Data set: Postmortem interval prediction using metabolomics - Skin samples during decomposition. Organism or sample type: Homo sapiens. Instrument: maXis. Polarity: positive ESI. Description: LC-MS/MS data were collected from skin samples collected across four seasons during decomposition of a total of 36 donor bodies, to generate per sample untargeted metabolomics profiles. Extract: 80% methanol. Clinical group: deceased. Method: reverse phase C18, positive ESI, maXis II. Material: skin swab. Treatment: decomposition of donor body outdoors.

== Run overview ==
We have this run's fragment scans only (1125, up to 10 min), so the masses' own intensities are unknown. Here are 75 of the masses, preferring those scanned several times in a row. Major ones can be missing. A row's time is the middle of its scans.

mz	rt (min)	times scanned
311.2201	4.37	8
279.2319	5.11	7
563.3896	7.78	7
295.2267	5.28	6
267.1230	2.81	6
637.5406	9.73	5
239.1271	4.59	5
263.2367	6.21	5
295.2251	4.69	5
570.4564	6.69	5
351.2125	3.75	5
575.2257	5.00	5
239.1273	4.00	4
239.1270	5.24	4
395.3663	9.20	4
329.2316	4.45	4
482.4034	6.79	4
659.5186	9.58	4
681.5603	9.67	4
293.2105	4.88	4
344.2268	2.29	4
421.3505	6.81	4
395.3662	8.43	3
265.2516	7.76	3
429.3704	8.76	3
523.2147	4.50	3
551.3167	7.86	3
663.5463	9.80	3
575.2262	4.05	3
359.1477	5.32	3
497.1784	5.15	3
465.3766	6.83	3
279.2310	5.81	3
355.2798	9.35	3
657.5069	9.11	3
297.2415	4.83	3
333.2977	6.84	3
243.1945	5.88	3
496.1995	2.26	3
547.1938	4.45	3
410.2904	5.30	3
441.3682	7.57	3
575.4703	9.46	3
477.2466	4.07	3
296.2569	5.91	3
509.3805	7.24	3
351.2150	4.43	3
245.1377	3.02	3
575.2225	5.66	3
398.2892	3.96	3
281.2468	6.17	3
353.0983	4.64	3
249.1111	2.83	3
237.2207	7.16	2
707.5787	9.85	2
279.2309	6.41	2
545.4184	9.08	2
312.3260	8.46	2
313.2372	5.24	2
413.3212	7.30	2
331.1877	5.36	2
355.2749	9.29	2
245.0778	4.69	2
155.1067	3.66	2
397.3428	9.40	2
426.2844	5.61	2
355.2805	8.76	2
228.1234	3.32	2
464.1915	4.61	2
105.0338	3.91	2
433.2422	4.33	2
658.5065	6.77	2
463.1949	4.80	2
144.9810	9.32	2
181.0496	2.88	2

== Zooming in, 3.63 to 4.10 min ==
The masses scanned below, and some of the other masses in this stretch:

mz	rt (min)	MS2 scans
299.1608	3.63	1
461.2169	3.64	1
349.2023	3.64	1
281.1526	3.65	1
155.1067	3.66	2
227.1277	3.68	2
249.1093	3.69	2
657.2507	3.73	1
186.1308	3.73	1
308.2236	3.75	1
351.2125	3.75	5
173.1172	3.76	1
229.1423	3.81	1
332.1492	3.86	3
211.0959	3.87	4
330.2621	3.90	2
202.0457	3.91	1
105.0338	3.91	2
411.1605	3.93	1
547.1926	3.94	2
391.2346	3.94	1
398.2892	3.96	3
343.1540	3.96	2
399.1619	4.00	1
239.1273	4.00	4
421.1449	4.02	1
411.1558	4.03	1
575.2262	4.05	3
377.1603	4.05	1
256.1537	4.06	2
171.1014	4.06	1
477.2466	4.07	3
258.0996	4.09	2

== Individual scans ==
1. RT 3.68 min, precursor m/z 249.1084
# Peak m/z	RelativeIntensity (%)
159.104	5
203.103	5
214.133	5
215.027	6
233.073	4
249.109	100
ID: Ion formula C12H18NaO4+; adduct and structure open. This ion alone may not settle the call.

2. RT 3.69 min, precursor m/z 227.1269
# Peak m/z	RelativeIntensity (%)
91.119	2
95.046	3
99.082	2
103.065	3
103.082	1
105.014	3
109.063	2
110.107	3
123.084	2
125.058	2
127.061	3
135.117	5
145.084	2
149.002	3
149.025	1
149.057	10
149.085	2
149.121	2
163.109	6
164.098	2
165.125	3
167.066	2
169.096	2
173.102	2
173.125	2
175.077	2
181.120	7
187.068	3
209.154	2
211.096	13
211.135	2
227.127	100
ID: Tentative composition C12H19O4+.

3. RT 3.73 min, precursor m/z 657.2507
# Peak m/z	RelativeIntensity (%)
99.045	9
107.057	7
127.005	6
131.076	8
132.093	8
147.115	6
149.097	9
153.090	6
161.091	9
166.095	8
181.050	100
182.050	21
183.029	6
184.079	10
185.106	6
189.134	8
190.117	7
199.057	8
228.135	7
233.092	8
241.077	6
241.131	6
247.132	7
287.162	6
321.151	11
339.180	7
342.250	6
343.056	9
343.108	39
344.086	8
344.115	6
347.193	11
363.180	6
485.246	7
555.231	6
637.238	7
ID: C34H41O13+; most likely C34H40O13 as [M+H]+. No structure assigned. This scan alone may not settle the call. Confidence 0.77.
Peaks:
99.045 = C5H7O2+
149.097 = C10H13O+
153.090 = C9H13O2+
181.050 = C9H9O4+
183.029 = C8H7O5+
247.132 = C15H19O3+
287.162 = C18H23O3+
321.151 = C21H21O3+
339.180 = C18H27O6+
363.180 = C20H27O6+

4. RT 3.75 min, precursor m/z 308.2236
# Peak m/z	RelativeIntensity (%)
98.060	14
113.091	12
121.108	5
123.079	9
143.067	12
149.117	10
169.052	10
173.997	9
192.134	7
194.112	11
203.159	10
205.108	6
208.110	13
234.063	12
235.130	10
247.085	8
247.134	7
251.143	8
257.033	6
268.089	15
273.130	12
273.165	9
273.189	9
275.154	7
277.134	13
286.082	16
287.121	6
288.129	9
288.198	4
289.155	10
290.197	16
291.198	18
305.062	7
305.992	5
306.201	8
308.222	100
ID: Tentative composition C18H30NO3+. This scan alone may not settle the call.

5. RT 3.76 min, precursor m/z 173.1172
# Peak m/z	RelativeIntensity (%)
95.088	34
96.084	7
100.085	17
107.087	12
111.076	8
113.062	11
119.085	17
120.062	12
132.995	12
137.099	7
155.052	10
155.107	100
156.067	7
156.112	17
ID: C9H17O3+; most likely C9H16O3 as [M+H]+. No structure assigned. This scan alone may not settle the call. Confidence 0.91.
Peaks:
107.087 = C8H11+
119.085 = C9H11+
155.107 = C9H15O2+
Candidates for C9H16O3 [M+H]+, with the chance of each:
0.22 Hexacyclonate, O=C(O)CC1(CO)CCCCC1
0.08 6-(2-hydroxybutyl)oxan-2-one, CCC(O)CC1CCCC(=O)O1
0.07 FA 9:1+1O, O=CCCCCCCCC(=O)O
0.06 8-oxo-nonanoic acid, CC(=O)CCCCCCC(=O)O
0.57 none of these

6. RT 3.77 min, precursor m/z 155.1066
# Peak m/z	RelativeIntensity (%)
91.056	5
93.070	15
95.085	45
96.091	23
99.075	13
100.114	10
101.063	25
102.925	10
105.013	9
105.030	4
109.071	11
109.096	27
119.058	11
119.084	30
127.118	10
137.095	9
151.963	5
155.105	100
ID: C9H15O2+; most likely C9H14O2 as [M+H]+. No structure assigned.

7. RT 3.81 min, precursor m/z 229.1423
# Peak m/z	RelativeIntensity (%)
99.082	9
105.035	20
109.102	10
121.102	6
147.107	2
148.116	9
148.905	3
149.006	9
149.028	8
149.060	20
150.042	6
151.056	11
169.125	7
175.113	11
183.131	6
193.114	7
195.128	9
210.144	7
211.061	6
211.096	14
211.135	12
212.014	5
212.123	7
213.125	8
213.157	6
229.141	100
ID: Ion formula C12H21O4+; adduct and structure open. This scan alone may not settle the call.

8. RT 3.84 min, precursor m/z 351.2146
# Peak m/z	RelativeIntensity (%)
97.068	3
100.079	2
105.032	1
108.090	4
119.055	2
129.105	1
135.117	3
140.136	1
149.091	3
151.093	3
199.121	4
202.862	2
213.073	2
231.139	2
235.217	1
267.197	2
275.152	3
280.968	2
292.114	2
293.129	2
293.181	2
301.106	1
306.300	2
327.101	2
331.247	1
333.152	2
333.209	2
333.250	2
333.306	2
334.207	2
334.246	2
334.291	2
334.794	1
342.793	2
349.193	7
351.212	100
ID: Tentative composition C18H32NaO5+. This scan alone may not settle the call.

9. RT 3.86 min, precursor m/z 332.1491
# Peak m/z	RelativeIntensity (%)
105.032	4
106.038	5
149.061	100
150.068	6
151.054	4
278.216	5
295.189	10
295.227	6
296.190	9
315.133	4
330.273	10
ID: Tentative composition C18H22NO5+. Confidence 0.60.
Peaks:
105.032 = C7H5O+
149.061 = C9H9O2+
151.054 = C12H7+

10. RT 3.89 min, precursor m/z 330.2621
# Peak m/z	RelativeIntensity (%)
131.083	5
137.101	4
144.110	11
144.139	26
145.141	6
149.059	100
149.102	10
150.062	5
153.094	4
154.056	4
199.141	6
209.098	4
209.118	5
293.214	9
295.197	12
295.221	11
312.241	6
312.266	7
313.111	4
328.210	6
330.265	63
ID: Tentative composition C18H36NO4+. Confidence 0.87.
Peaks:
144.139 = C8H18NO+
149.059 = C9H9O2+
330.265 = C18H36NO4+ (precursor)

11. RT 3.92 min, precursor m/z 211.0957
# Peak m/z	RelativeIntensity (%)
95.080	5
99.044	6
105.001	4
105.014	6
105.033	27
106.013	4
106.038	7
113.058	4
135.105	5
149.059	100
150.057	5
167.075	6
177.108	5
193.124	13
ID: Likely 2-(2-Hydroxyethoxy)ethyl benzoate, O=C(OCCOCCO)c1ccccc1 (C11H14O4, [M+H]+). This scan alone may not settle the call. Confidence 0.77.
Peaks:
99.044 = C5H7O2+
105.033 = C7H5O+ benzoyl
113.058 = C6H9O2+
149.059 = C9H9O2+ (piece *CCOC(=O)c1ccccc1)
Candidates for C11H14O4 [M+H]+, with the chance of each:
0.77 2-(2-Hydroxyethoxy)ethyl benzoate, O=C(OCCOCCO)c1ccccc1
0.23 none of these

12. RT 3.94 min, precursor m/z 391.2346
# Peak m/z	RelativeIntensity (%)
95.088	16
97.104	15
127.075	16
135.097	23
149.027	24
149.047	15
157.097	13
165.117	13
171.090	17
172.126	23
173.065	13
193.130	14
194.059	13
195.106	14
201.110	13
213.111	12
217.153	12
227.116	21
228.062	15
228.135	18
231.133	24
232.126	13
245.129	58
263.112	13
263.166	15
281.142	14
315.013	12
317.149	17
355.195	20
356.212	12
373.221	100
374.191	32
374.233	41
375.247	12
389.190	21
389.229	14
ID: Ion formula C19H35O8+; adduct and structure open. This scan alone may not settle the call. Some main peaks are unassigned, so the spectrum may be mixed.

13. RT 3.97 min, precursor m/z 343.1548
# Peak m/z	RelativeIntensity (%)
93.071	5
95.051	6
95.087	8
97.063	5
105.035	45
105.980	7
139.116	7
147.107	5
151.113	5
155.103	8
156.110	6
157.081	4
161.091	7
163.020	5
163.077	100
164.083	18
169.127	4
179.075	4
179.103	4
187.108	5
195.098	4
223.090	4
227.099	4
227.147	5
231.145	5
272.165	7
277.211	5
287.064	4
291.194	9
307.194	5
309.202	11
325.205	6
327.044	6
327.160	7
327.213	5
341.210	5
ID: Likely Di(propylene glycol) dibenzoate, CC(COCC(C)OC(=O)c1ccccc1)OC(=O)c1ccccc1 or a close isomer (C20H22O5, [M+H]+). Confidence 0.75.
Peaks:
93.071 = C7H9+
95.051 = C6H7O+
95.087 = C7H11+
105.035 = C7H5O+
151.113 = C10H15O+
163.077 = C10H11O2+
Candidates for C20H22O5 [M+H]+, with the chance of each:
0.43 Di(propylene glycol) dibenzoate, CC(COCC(C)OC(=O)c1ccccc1)OC(=O)c1ccccc1
0.07 2-(2-benzoyloxypropoxy)propyl benzoate, CC(COC(=O)c1ccccc1)OCC(C)OC(=O)c1ccccc1
0.06 3-(3-benzoyloxypropoxy)propyl benzoate, O=C(OCCCOCCCOC(=O)c1ccccc1)c1ccccc1
0.03 3-(2-benzoyloxypropoxy)propyl benzoate, CC(COCCCOC(=O)c1ccccc1)OC(=O)c1ccccc1
0.41 none of these

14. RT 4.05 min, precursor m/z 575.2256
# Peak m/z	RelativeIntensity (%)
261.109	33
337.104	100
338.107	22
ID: Tentative composition C31H36NaO9+. Confidence 0.60.
Peaks:
261.109 = C13H18NaO4+

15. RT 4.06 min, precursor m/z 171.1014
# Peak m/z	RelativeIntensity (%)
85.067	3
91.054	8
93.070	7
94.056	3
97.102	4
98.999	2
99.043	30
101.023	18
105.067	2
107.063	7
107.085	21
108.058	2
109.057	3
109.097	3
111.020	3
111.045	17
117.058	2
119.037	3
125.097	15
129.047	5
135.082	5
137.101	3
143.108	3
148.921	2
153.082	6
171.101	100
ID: C9H15O3+; most likely C9H14O3 as [M+H]+. No structure assigned. Confidence 0.84.
Peaks:
91.054 = C7H7+
93.070 = C7H9+
97.102 = C7H13+
99.043 = C5H7O2+
101.023 = C4H5O3+
107.085 = C8H11+
111.045 = C6H7O2+
125.097 = C8H13O+
135.082 = C9H11O+
143.108 = C8H15O2+
171.101 = C9H15O3+ (precursor)
Candidates for C9H14O3 [M+H]+, with the chance of each:
0.10 4-methoxy-2-propyl-2,3-dihydropyran-6-one, CCCC1CC(OC)=CC(=O)O1
0.90 none of these

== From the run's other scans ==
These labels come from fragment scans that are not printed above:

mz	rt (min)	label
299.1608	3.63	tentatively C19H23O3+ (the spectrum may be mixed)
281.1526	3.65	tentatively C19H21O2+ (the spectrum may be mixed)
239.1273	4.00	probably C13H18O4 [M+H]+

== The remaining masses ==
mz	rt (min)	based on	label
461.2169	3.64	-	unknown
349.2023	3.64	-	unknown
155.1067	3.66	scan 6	probably C9H14O2 [M+H]+
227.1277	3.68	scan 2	tentatively C12H19O4+
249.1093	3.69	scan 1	probably C12H18NaO4+
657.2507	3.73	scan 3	probably C34H40O13 [M+H]+
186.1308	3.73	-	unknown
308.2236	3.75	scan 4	tentatively C18H30NO3+
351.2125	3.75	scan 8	tentatively C18H32NaO5+
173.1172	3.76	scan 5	probably C9H16O3 [M+H]+
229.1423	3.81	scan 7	probably C12H21O4+
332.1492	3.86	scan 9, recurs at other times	tentatively C18H22NO5+ (perhaps background, or a peak's tail)
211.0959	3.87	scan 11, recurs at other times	likely 2-(2-Hydroxyethoxy)ethyl benzoate, C11H14O4 [M+H]+, usually a lab contaminant (perhaps background, or a peak's tail)
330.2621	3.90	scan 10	tentatively C18H36NO4+
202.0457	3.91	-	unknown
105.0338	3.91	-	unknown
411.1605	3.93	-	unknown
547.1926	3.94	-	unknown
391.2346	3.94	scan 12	probably C19H35O8+ (the spectrum may be mixed)
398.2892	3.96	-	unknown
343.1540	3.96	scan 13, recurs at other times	likely Di(propylene glycol) dibenzoate or an isomer, C20H22O5 [M+H]+, usually a lab contaminant (perhaps background, or a peak's tail)
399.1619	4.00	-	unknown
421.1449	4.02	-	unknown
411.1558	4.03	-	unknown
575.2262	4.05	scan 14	tentatively C31H36NaO9+
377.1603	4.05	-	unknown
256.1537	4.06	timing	probably [M+NH4]+ of the molecule that gives 239.1273 (C13H18O4)
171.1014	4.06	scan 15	probably C9H14O3 [M+H]+
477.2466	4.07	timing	probably [2M+H]+ of the molecule that gives 239.1273 (C13H18O4)
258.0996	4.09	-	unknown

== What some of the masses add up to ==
- At 4.00 min, 3 masses probably come from one molecule, C13H18O4: 239.1273 [M+H]+, 256.1537 [M+NH4]+ and 477.2466 [2M+H]+.